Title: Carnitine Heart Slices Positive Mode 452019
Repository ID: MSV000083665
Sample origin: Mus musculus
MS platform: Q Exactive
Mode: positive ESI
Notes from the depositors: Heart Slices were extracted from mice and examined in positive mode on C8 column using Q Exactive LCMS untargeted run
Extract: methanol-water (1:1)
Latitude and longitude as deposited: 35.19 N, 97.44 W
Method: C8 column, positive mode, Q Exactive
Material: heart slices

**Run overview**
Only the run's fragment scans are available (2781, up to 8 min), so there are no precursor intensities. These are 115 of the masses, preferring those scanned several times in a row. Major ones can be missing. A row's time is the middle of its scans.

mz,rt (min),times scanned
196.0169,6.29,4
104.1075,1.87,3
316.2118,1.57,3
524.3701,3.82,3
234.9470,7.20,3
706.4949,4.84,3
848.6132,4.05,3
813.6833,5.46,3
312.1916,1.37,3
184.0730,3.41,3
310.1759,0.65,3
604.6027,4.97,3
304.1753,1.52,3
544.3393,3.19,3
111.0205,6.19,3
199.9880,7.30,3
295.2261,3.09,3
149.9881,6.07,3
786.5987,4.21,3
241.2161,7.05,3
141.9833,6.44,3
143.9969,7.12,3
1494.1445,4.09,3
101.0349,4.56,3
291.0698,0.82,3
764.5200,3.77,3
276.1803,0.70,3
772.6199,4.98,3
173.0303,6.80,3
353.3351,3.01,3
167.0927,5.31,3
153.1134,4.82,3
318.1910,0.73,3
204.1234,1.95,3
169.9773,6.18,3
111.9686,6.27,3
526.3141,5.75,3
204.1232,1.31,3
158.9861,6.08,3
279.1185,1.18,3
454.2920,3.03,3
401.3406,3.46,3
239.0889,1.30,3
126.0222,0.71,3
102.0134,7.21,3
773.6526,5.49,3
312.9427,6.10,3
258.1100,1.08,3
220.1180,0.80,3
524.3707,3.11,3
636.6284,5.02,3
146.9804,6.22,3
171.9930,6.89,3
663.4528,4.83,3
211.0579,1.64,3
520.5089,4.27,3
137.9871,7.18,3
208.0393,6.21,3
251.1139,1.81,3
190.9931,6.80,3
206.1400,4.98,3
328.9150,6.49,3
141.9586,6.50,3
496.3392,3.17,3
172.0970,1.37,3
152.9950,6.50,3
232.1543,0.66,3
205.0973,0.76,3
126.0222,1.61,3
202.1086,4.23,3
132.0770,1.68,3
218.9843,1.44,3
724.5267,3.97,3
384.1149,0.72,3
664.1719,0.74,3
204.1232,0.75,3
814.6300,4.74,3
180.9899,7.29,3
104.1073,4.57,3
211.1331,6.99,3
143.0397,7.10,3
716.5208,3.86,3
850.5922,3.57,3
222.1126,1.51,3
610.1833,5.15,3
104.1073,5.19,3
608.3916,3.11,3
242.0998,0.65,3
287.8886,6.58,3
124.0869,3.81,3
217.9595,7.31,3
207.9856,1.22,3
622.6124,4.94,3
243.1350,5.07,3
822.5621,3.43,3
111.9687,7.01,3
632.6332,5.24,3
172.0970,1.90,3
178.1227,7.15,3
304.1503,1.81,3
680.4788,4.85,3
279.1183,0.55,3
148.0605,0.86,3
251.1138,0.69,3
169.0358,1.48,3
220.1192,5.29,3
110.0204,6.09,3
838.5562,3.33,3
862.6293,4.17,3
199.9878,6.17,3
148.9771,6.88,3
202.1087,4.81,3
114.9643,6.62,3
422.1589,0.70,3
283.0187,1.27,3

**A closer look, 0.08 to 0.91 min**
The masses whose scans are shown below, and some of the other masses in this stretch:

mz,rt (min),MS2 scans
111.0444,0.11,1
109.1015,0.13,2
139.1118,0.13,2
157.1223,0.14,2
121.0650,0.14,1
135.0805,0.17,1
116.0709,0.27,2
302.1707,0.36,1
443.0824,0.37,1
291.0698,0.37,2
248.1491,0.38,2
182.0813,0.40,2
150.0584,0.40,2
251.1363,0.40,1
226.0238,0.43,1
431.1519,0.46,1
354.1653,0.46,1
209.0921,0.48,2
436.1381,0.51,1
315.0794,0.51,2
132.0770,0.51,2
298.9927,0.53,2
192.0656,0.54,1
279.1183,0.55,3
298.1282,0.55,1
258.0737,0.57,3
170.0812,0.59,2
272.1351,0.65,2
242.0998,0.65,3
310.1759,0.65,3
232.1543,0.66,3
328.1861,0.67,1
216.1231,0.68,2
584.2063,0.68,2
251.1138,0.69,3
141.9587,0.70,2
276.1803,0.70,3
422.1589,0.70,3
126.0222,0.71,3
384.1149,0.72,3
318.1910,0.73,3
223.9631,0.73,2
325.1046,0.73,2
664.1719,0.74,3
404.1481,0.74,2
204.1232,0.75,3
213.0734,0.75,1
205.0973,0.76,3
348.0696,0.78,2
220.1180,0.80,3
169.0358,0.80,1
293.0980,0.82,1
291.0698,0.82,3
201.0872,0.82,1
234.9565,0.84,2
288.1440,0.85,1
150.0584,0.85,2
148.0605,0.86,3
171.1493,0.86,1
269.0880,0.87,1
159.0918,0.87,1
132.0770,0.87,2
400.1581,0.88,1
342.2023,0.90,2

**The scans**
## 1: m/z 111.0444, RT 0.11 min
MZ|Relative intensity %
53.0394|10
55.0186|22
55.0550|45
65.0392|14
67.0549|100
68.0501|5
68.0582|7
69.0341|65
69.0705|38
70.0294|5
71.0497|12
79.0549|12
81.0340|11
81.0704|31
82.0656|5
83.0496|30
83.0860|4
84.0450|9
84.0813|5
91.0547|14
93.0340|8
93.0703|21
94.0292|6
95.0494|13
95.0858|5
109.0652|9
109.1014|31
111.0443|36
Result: Ion formula C6H7O2+; adduct and structure open.
Annotated peaks:
  53.0394 C4H5+ (C2H2O2 lost)
  55.0186 C3H3O+ (C3H4O lost)
  55.0550 C4H7+ (C2O2 lost)
  65.0392 C5H5+ (CH2O2 lost)
  67.0549 C5H7+ (CO2 lost)
  69.0341 C4H5O+ (C2H2O lost)
  81.0340 C5H5O+ (CH2O lost)
  83.0496 C5H7O+ (CO lost)
  93.0340 C6H5O+ (H2O lost)
  111.0443 C6H7O2+ (precursor)

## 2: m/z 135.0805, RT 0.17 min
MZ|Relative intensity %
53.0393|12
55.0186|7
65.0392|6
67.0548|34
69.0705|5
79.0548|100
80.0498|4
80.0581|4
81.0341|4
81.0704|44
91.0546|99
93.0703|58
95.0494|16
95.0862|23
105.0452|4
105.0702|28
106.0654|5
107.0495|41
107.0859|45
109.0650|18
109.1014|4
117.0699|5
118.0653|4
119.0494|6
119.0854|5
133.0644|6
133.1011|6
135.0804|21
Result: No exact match. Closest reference: Perillaldehyde, C=C(C)C1CC=C(C=O)CC1 ([M+H]+ 151.1117), shifted by -16.0313 (-CH4). (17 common, 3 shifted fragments) Formula C9H10O, [M+H]+. The link is tentative.
Annotated peaks:
  53.0393 C4H5+ (C5H6O lost)
  55.0186 C3H3O+ (C6H8 lost)
  65.0392 C5H5+ (C4H6O lost)
  67.0548 C5H7+ (C4H4O lost)
  69.0705 C5H9+ (C4H2O lost)
  79.0548 C6H7+ (C3H4O lost)
  81.0341 C5H5O+ (C4H6 lost)
  81.0704 C6H9+ (C3H2O lost)
  91.0546 C7H7+ (C2H4O lost)
  93.0703 C7H9+ (C2H2O lost)
  95.0494 C6H7O+ (C3H4 lost)
  105.0702 C8H9+ (CH2O lost)
  107.0495 C7H7O+ (C2H4 lost)
  107.0859 C8H11+ (CO lost)
  109.0650 C7H9O+ (C2H2 lost)
  117.0699 C9H9+ (H2O lost)
  135.0804 C9H11O+ (precursor)

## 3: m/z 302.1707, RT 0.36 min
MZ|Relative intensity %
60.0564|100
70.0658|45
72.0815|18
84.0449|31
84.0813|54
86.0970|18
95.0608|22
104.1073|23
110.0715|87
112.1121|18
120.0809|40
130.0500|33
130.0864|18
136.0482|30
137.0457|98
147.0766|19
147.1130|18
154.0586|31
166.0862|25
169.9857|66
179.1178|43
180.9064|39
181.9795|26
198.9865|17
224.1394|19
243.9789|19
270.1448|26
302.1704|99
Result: Best ion formula, uncertain: C13H24N3O5+. This spectrum alone may not be enough to confirm it.
Annotated peaks:
  70.0658 C4H8N+
  72.0815 C4H10N+
  84.0449 C4H6NO+
  84.0813 C5H10N+
  86.0970 C5H12N+
  95.0608 C5H7N2+
  104.1073 C5H14NO+ (C8H10N2O4 lost)
  110.0715 C5H8N3+ (C8H16O5 lost)
  112.1121 C7H14N+ (C6H10N2O5 lost)
  120.0809 C8H10N+ (C5H14N2O5 lost)
  130.0500 C5H8NO3+ (C8H16N2O2 lost)
  130.0864 C6H12NO2+ (C7H12N2O3 lost)
  137.0457 C4H9O5+ (C9H15N3 lost)
  147.0766 C5H11N2O3+ (C8H13NO2 lost)
  147.1130 C6H15N2O2+ (C7H9NO3 lost)
  166.0862 C9H12NO2+ (C4H12N2O3 lost)
  179.1178 C10H15N2O+ (C3H9NO4 lost)
  224.1394 C11H18N3O2+ (C2H6O3 lost)
  270.1448 C12H20N3O4+ (CH4O lost)
  302.1704 C13H24N3O5+ (precursor)
Chance of each structure for C13H23N3O5 [M+H]+:
  Ser-Val-Pro, CC(C)C(NC(=O)C(N)CO)C(=O)N1CCCC1C(=O)O: 41%
  other: 59%

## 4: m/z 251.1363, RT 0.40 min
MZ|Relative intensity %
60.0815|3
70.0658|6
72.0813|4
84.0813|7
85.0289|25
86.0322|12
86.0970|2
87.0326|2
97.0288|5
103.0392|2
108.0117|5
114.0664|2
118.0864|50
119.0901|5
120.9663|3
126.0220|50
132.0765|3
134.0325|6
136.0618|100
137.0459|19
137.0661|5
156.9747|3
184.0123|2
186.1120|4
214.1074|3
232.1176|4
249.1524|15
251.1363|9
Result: Best ion formula, uncertain: C11H20N2NaO3+. This ion alone may not settle the call.
Annotated peaks:
  70.0658 C4H8N+ (C7H12NNaO3 lost)
  84.0813 C5H10N+ (C6H10NNaO3 lost)
  85.0289 C4H5O2+ (C7H15N2NaO lost)
  97.0288 C5H5O2+ (C6H15N2NaO lost)
  118.0864 C5H12NO2+ (C6H8NNaO lost)
  251.1363 C11H20N2NaO3+ (precursor)

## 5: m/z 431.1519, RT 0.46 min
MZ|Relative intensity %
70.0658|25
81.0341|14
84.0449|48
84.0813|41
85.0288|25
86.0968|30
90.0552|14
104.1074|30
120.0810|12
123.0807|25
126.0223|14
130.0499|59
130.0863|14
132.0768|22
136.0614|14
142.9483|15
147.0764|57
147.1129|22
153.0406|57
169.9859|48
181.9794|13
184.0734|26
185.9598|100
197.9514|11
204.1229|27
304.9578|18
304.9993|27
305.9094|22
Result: Low-mass fragments fit 147.1129 C6H15N2O2+, 147.0764 C5H11N2O3+, 130.0499 C5H8NO3+, 120.0810 C8H10N+, 104.1074 C5H14NO+, 90.0552 C3H8NO2+, 86.0968 C5H12N+, 85.0288 C4H5O2+, 84.0813 C5H10N+, 84.0449 C4H6NO+, 81.0341 C5H5O+, 70.0658 C4H8N+. No confident formula. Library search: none.

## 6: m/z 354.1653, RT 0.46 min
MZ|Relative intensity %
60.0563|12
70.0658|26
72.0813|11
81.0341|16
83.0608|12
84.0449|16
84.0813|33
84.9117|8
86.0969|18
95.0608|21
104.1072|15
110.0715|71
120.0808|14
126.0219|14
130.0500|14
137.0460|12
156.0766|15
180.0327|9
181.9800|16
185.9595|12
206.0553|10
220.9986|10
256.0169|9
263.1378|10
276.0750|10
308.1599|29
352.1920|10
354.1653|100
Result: Formula candidates: C16H24N3O6+, score 0.83. If right, neutral C16H23N3O6, [M+H]+. Assuming C16H24N3O6+: peaks explained: 308.1599 C15H22N3O4+, 156.0766 C6H10N3O2+, 130.0500 C5H8NO3+, 120.0808 C8H10N+, 110.0715 C5H8N3+, 104.1072 C5H14NO+, 95.0608 C5H7N2+, 86.0969 C5H12N+, 84.0813 C5H10N+, 84.0449 C4H6NO+, 83.0608 C4H7N2+, 81.0341 C5H5O+, 72.0813 C4H10N+, 70.0658 C4H8N+. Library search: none.

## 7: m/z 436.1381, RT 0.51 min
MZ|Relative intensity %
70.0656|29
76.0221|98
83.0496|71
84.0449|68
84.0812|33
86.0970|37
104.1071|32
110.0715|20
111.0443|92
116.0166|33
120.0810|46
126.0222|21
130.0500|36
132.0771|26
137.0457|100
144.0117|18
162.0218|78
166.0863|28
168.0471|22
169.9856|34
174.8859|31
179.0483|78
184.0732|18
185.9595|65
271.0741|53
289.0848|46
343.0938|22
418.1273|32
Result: Likely formula C16H25N3O9S ([M+H]+, ion C16H26N3O9S+). Class: Carboxylic acids and derivatives.
Annotated peaks:
  70.0656 C4H8N+
  76.0221 C2H6NS+
  83.0496 C5H7O+
  84.0449 C4H6NO+
  84.0812 C5H10N+
  86.0970 C5H12N+
  104.1071 C5H14NO+
  110.0715 C5H8N3+
  111.0443 C6H7O2+
  116.0166 C4H6NOS+
  120.0810 C8H10N+
  126.0222 C2H8NO3S+
  130.0500 C5H8NO3+
  132.0771 C4H10N3O2+
  137.0457 C4H9O5+
  144.0117 C5H6NO2S+
  166.0863 C9H12NO2+
  289.0848 C11H17N2O5S+ (C5H9NO4 lost)
  418.1273 C16H24N3O8S+ (H2O lost)

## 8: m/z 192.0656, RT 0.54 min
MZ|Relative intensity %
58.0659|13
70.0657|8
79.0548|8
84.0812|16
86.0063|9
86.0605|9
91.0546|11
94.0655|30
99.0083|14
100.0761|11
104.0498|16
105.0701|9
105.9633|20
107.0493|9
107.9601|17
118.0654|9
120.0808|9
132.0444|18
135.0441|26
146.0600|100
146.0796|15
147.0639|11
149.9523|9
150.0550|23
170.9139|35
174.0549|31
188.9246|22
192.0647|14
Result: Ion formula C10H10NO3+; adduct and structure open.
Annotated peaks:
  79.0548 C6H7+ (C4H3NO3 lost)
  91.0546 C7H7+ (C3H3NO3 lost)
  94.0655 C6H8N+ (C4H2O3 lost)
  99.0083 C4H3O3+ (C6H7N lost)
  104.0498 C7H6N+ (C3H4O3 lost)
  105.0701 C8H9+ (C2HNO3 lost)
  107.0493 C7H7O+ (C3H3NO2 lost)
  118.0654 C8H8N+ (C2H2O3 lost)
  120.0808 C8H10N+ (C2O3 lost)
  132.0444 C8H6NO+ (C2H4O2 lost)
  135.0441 C8H7O2+ (C2H3NO lost)
  146.0600 C9H8NO+ (CH2O2 lost)
  150.0550 C8H8NO2+ (C2H2O lost)
  174.0549 C10H8NO2+ (H2O lost)
  192.0647 C10H10NO3+ (precursor)
Chance of each structure for C10H9NO3 [M+H]+:
  (2-oxo-2,3-dihydro-1H-indol-3-yl)acetic acid, O=C(O)CC1C(O)=Nc2ccccc21: 7%
  5-hydroxyindole-3-acetic acid, O=C(O)Cc1c[nH]c2ccc(O)cc12: 4%
  other: 89%

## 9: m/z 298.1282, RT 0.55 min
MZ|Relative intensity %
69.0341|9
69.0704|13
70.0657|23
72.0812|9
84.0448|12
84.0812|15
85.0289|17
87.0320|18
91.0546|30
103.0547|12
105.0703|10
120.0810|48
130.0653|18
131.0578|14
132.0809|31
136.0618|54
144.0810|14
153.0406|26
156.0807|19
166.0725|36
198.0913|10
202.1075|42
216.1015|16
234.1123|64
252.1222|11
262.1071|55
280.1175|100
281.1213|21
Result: Likely formula C14H19NO6 ([M+H]+, ion C14H20NO6+).
Annotated peaks:
  69.0341 C4H5O+
  69.0704 C5H9+
  70.0657 C4H8N+
  72.0812 C4H10N+
  84.0448 C4H6NO+
  84.0812 C5H10N+
  85.0289 C4H5O2+
  91.0546 C7H7+
  103.0547 C8H7+ (C6H13NO6 lost)
  105.0703 C8H9+ (C6H11NO6 lost)
  120.0810 C8H10N+ (C6H10O6 lost)
  130.0653 C9H8N+ (C5H12O6 lost)
  132.0809 C9H10N+ (C5H10O6 lost)
  136.0618 C4H10NO4+ (C10H10O2 lost)
  144.0810 C10H10N+ (C4H10O6 lost)
  153.0406 C4H9O6+ (C10H11N lost)
  156.0807 C11H10N+
  198.0913 C13H12NO+
  202.1075 C9H16NO4+ (C5H4O2 lost)
  216.1015 C13H14NO2+
  234.1123 C13H16NO3+ (CH2O2 + H2O lost)
  262.1071 C14H16NO4+ (2 H2O lost)
  280.1175 C14H18NO5+ (H2O lost)
Chance of each structure for C14H19NO6 [M+H]+:
  O=C(O)C(Cc1ccccc1)NCC(=O)C(O)C(O)CO: 17%
  O=C(O)C(Cc1ccccc1)NCC1(O)OCC(O)C1O: 14%
  other: 69%

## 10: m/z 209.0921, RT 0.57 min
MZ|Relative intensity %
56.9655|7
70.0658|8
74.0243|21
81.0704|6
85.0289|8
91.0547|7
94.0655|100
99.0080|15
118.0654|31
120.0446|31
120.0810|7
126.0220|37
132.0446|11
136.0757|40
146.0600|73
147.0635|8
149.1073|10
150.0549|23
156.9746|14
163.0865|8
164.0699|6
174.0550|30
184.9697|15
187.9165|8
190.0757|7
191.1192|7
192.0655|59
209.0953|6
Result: Level 3: C10H12N2O3 | [M+H]+ | Kynurenine or isomer | Nc1ccccc1C(=O)CC(N)C(=O)O.
Annotated peaks:
  74.0243 C2H4NO2+ (C8H9NO lost)
  94.0655 C6H8N+ (C4H5NO3 lost)
  99.0080 C4H3O3+ (C6H10N2 lost)
  118.0654 C8H8N+ (C2H5NO3 lost)
  120.0446 C7H6NO+ (C3H7NO2 lost)
  132.0446 C8H6NO+ (C2H7NO2 lost)
  136.0757 C8H10NO+ (C2H3NO2 lost)
  146.0600 C9H8NO+ (CH5NO2 lost)
  150.0549 C8H8NO2+ (C2H5NO lost)
  163.0865 C9H11N2O+ (CH2O2 lost)
  174.0550 C10H8NO2+ (H2O + NH3 lost)
  192.0655 C10H10NO3+ (NH3 lost)

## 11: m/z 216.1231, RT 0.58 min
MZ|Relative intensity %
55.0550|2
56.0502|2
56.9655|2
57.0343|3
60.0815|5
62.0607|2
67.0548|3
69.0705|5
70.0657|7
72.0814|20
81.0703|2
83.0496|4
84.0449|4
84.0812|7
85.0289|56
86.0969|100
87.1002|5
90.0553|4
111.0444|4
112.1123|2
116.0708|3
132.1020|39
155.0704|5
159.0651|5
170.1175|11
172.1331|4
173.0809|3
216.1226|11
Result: Ion formula C10H18NO4+; adduct and structure open. Class: Carboxylic acids and derivatives.
Annotated peaks:
  60.0815 C3H10N+ (C7H8O4 lost)
  69.0705 C5H9+ (C5H9NO4 lost)
  70.0657 C4H8N+ (C6H10O4 lost)
  72.0814 C4H10N+ (C6H8O4 lost)
  83.0496 C5H7O+ (C5H11NO3 lost)
  84.0449 C4H6NO+ (C6H12O3 lost)
  84.0812 C5H10N+ (C5H8O4 lost)
  85.0289 C4H5O2+ (C6H13NO2 lost)
  86.0969 C5H12N+ (C5H6O4 lost)
  90.0553 C3H8NO2+ (C7H10O2 lost)
  132.1020 C6H14NO2+ (C4H4O2 lost)
  155.0704 C8H11O3+ (C2H7NO lost)
  159.0651 C7H11O4+ (C3H7N lost)
  170.1175 C9H16NO2+ (CH2O2 lost)
  172.1331 C9H18NO2+ (CO2 lost)
  216.1226 C10H18NO4+ (precursor)

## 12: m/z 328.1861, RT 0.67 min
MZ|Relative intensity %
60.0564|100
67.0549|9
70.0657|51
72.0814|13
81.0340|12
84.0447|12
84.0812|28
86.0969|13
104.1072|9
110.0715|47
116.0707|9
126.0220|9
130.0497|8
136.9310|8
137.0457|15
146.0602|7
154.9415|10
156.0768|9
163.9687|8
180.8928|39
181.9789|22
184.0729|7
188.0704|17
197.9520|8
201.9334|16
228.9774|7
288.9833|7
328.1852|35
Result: Best ion formula, uncertain: C15H26N3O5+. This ion alone may not settle the call.
Annotated peaks:
  67.0549 C5H7+
  70.0657 C4H8N+
  72.0814 C4H10N+
  81.0340 C5H5O+
  84.0447 C4H6NO+
  84.0812 C5H10N+
  86.0969 C5H12N+
  104.1072 C5H14NO+
  110.0715 C5H8N3+
  116.0707 C5H10NO2+
  130.0497 C5H8NO3+ (C10H18N2O2 lost)
  137.0457 C4H9O5+ (C11H17N3 lost)
  146.0602 C9H8NO+
  156.0768 C6H10N3O2+ (C9H16O3 lost)
  328.1852 C15H26N3O5+ (precursor)

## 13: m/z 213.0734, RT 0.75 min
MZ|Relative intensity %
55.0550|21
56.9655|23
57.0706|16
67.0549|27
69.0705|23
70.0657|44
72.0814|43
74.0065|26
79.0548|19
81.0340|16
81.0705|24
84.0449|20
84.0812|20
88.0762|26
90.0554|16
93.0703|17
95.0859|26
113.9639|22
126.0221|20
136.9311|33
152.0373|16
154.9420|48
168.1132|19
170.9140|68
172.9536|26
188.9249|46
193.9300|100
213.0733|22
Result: Low-mass fragments fit 90.0554 C3H8NO2+, 84.0449 C4H6NO+, 81.0705 C6H9+, 70.0657 C4H8N+, 69.0705 C5H9+, 67.0549 C5H7+, 57.0706 C4H9+, 55.0550 C4H7+. No confident formula. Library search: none.

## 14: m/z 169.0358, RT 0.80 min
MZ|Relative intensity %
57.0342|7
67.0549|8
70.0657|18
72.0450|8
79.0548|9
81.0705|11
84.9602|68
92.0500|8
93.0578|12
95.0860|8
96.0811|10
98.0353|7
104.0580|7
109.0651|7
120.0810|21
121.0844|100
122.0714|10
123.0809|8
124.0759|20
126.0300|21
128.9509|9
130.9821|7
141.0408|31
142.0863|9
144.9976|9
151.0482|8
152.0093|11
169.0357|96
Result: Ion formula C5H5N4O3+; adduct and structure open. Much of the strong signal is not assigned to this ion.

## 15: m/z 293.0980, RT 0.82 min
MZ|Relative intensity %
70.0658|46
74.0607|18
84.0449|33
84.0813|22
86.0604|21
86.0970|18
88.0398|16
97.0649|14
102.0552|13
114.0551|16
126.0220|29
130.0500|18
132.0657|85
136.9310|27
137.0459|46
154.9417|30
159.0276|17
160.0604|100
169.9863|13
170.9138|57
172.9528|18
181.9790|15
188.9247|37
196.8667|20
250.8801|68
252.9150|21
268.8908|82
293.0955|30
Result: [M+H]+ of C10H16N2O8; best candidate, uncertain: EDTA, O=C(O)CN(CCN(CC(=O)O)CC(=O)O)CC(=O)O. Class: Carboxylic acids and derivatives.
Annotated peaks:
  70.0658 C4H8N+
  74.0607 C3H8NO+
  84.0449 C4H6NO+
  84.0813 C5H10N+
  86.0604 C4H8NO+
  86.0970 C5H12N+
  88.0398 C3H6NO2+
  97.0649 C6H9O+ (C4H8N2O7 lost)
  102.0552 C4H8NO2+ (C6H9NO6 lost)
  114.0551 C5H8NO2+ (C5H9NO6 lost)
  130.0500 C5H8NO3+ (C5H9NO5 lost)
  132.0657 C5H10NO3+ (C5H7NO5 lost)
  160.0604 C6H10NO4+ (C4H7NO4 lost)
  293.0955 C10H17N2O8+ (precursor)
Chance of each structure for C10H16N2O8 [M+H]+:
  EDTA, O=C(O)CN(CCN(CC(=O)O)CC(=O)O)CC(=O)O: 57%
  O=COCN(CCN(COC=O)CC(=O)O)CC(=O)O: 5%
  O=CC(O)N(CCN(CC(=O)O)CC(=O)O)CC(=O)O: 4%
  CC(=O)ON(CCN(CC(=O)O)CC(=O)O)CC(=O)O: 4%
  other: 30%

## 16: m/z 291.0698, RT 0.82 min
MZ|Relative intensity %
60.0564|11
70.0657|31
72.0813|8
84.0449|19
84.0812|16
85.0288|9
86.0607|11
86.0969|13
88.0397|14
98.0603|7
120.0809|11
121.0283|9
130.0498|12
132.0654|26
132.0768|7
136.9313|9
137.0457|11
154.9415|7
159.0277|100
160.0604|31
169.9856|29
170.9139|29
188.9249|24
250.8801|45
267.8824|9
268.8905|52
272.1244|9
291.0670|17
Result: Likely Inosine, O=c1nc[nH]c2c1ncn2C1OC(CO)C(O)C1O (C10H12N4O5, [M+Na]+).
Annotated peaks:
  70.0657 C4H8N+
  72.0813 C4H10N+
  84.0449 C4H6NO+
  84.0812 C5H10N+
  85.0288 C4H5O2+
  86.0607 C4H8NO+
  88.0397 C3H6NO2+
  98.0603 C5H8NO+ (C5H4N3NaO4 lost)
  120.0809 C8H10N+ (C2H2N3NaO5 lost)
  121.0283 C7H5O2+ (C3H7N4NaO3 lost)
  130.0498 C5H8NO3+ (C5H4N3NaO2 lost)
  132.0654 C5H10NO3+ (C5H2N3NaO2 lost)
  132.0768 C4H10N3O2+ (C6H2NNaO3 lost)
  159.0277 C5H4N4NaO+ (C5H8O4 lost)
  160.0604 C6H10NO4+ (C4H2N3NaO lost)
Chance of each structure for C10H12N4O5 [M+Na]+:
  Inosine, O=c1nc[nH]c2c1ncn2C1OC(CO)C(O)C1O: 77%
  other: 23%

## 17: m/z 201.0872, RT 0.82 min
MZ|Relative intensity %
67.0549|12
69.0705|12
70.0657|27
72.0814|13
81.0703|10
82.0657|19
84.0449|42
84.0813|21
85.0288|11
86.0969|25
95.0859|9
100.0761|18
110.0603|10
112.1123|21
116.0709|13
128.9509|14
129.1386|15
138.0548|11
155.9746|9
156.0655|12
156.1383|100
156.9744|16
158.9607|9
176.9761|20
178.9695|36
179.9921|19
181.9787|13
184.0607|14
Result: Best ion formula, uncertain: C8H13N2O4+. This spectrum alone may not be enough to confirm it.

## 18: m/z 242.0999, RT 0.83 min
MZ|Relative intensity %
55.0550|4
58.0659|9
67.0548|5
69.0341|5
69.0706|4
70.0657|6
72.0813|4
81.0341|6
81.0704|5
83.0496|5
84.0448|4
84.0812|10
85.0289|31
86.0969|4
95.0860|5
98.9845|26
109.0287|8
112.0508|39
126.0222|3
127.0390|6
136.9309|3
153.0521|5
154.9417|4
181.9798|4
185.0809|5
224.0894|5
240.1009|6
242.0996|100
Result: Best ion formula, uncertain: C9H17NNaO5+. This scan alone may not settle the call.
Annotated peaks:
  55.0550 C4H7+ (C5H10NNaO5 lost)
  58.0659 C3H8N+ (C6H9NaO5 lost)
  67.0548 C5H7+ (C4H10NNaO5 lost)
  69.0341 C4H5O+ (C5H12NNaO4 lost)
  69.0706 C5H9+ (C4H8NNaO5 lost)
  70.0657 C4H8N+ (C5H9NaO5 lost)
  72.0813 C4H10N+ (C5H7NaO5 lost)
  81.0341 C5H5O+
  81.0704 C6H9+ (C3H8NNaO5 lost)
  83.0496 C5H7O+ (C4H10NNaO4 lost)
  84.0448 C4H6NO+ (C5H11NaO4 lost)
  84.0812 C5H10N+ (C4H7NaO5 lost)
  85.0289 C4H5O2+ (C5H12NNaO3 lost)
  86.0969 C5H12N+ (C4H5NaO5 lost)
  95.0860 C7H11+ (C2H6NNaO5 lost)
  109.0287 C6H5O2+
  127.0390 C6H7O3+
  153.0521 C6H10NaO3+ (C3H7NO2 lost)
  185.0809 C9H13O4+
  224.0894 C9H15NNaO4+ (H2O lost)
  242.0996 C9H17NNaO5+ (precursor)
Chance of each structure for C9H17NO5 [M+Na]+:
  pantothenic acid, CC(C)(CO)C(O)C(=O)NCCC(=O)O: 15%
  other: 85%

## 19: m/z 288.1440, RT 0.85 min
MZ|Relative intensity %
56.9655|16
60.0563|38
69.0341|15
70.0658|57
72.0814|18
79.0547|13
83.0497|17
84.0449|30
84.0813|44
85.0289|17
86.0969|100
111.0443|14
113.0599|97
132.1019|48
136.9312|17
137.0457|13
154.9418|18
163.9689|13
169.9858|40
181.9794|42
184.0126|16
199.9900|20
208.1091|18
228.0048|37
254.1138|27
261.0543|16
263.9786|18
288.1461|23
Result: Best ion formula, uncertain: C13H22NO6+. This spectrum alone may not be enough to confirm it.
Annotated peaks:
  69.0341 C4H5O+
  79.0547 C6H7+
  83.0497 C5H7O+
  85.0289 C4H5O2+
  111.0443 C6H7O2+ (C7H15NO4 lost)
  113.0599 C6H9O2+ (C7H13NO4 lost)
  137.0457 C4H9O5+ (C9H13NO lost)
  208.1091 C12H16O3+•
  288.1461 C13H22NO6+ (precursor)

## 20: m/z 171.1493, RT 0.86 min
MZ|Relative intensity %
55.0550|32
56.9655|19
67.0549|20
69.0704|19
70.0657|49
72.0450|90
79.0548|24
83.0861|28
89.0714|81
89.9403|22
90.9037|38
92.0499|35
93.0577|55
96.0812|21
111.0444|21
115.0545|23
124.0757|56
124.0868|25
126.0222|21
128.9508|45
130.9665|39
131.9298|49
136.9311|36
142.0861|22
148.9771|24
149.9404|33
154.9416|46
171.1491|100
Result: Best ion formula, uncertain: C9H19N2O+.

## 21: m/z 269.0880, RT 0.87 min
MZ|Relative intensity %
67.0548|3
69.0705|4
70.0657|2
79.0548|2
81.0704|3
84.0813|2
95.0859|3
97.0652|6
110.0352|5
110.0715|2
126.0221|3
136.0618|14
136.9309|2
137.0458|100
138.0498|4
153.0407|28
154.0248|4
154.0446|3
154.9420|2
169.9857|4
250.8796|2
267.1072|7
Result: Elutes with scan 16, and the two masses fit one molecule, C10H12N4O5, as [M+Na]+ there and [M+H]+ here. [M+H]+ of C10H12N4O5; a weak lead is Inosine, O=c1nc[nH]c2c1ncn2C1OC(CO)C(O)C1O or something close to it. Class: Purine nucleosides.
Annotated peaks:
  69.0705 C5H9+
  97.0652 C6H9O+ (C4H4N4O4 lost)
  110.0352 C4H4N3O+ (C6H9NO4 lost)
  136.0618 C4H10NO4+ (C6H3N3O lost)
  137.0458 C5H5N4O+ (C5H8O4 lost)
  153.0407 C5H5N4O2+ (C5H8O3 lost)
Chance of each structure for C10H12N4O5 [M+H]+:
  Inosine, O=c1nc[nH]c2c1ncn2C1OC(CO)C(O)C1O: 43%
  Allopurinol riboside, OCC1OC(n2ncc3c(O)ncnc32)C(O)C1O: 21%
  other: 36%

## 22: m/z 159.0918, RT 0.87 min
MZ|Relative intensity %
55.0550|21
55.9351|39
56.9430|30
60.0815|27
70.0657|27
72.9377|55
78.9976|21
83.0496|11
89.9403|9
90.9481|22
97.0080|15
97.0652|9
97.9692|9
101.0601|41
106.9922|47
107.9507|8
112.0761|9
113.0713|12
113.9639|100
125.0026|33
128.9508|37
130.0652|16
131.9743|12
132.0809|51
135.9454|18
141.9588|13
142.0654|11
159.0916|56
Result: Best ion formula, uncertain: C10H11N2+. This spectrum alone may not be enough to confirm it. Much of the strong signal is not assigned to this ion.

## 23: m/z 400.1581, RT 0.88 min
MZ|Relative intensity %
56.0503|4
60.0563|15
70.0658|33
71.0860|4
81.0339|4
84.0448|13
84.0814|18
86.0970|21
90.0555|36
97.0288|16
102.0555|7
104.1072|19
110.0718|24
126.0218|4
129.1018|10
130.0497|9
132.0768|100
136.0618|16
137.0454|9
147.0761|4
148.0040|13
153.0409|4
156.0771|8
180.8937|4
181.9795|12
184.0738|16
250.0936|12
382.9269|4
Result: Low-mass fragments fit 156.0771 C6H10N3O2+, 130.0497 C5H8NO3+, 104.1072 C5H14NO+, 102.0555 C4H8NO2+, 97.0288 C5H5O2+, 90.0555 C3H8NO2+, 86.0970 C5H12N+, 84.0814 C5H10N+, 84.0448 C4H6NO+, 70.0658 C4H8N+. No confident formula. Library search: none.

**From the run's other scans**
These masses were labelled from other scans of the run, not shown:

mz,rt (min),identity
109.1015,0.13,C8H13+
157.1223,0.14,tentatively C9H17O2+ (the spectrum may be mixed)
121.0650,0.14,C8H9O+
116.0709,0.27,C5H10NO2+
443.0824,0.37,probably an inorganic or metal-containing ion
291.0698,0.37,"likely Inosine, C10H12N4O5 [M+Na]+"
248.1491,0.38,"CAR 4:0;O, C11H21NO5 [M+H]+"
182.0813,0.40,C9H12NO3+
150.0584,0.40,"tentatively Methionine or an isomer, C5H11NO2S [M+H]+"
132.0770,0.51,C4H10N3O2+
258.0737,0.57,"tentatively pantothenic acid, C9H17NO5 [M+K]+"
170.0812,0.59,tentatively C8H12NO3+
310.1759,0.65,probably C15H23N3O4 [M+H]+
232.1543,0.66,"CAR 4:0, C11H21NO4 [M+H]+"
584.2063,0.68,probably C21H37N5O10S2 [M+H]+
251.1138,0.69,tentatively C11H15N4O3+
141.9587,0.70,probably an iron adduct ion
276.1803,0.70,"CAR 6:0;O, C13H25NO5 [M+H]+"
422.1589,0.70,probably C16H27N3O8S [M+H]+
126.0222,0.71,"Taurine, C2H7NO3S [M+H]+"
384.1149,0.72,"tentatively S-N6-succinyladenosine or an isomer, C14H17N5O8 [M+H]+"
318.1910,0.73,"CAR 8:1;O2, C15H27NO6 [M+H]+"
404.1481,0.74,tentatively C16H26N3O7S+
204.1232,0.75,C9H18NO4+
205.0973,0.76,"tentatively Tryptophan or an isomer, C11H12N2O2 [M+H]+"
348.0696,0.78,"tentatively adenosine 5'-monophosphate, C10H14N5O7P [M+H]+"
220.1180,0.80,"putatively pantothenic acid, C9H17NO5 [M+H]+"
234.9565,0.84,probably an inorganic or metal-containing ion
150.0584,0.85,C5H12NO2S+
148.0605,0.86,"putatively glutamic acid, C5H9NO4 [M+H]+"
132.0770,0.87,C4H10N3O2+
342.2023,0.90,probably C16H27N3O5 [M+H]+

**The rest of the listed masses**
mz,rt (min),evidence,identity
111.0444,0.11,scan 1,C6H7O2+
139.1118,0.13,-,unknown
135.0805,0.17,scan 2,probably C9H10O [M+H]+
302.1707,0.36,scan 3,tentatively C13H24N3O5+
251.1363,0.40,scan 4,tentatively C11H20N2NaO3+
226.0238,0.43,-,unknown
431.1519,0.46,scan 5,unknown
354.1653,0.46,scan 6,unknown
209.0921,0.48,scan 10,"tentatively Kynurenine or an isomer, C10H12N2O3 [M+H]+"
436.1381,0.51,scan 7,probably C16H25N3O9S [M+H]+
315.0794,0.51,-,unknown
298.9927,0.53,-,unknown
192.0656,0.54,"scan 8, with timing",probably [M+H-NH3]+ of the molecule that gives 209.0921 (tentatively Kynurenine or an isomer)
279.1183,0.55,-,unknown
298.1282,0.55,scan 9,probably C14H19NO6 [M+H]+
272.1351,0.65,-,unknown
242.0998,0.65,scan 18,tentatively C9H17NNaO5+
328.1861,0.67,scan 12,tentatively C15H26N3O5+
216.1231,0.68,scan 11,C10H18NO4+
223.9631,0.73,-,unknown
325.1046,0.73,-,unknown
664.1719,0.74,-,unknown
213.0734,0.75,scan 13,unknown
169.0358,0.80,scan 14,probably C5H5N4O3+ (the spectrum may be mixed)
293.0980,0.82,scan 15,"tentatively EDTA, C10H16N2O8 [M+H]+, usually a lab contaminant"
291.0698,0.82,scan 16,"likely Inosine, C10H12N4O5 [M+Na]+"
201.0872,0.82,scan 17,tentatively C8H13N2O4+
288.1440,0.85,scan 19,tentatively C13H22NO6+
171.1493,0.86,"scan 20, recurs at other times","tentatively C9H19N2O+ (perhaps background, or a peak's tail)"
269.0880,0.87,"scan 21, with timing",probably [M+H]+ of the molecule that gives 291.0698 (likely Inosine)
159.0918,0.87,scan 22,tentatively C10H11N2+ (the spectrum may be mixed)
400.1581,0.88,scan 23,unknown

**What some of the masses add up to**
- At 0.48 min, 2 masses probably come from one molecule, tentatively Kynurenine or an isomer (C10H12N2O3): 209.0921 [M+H]+ and 192.0656 [M+H-NH3]+.
- At 0.82 min, 2 masses probably come from one molecule, likely Inosine (C10H12N4O5): 291.0698 [M+Na]+ and 269.0880 [M+H]+.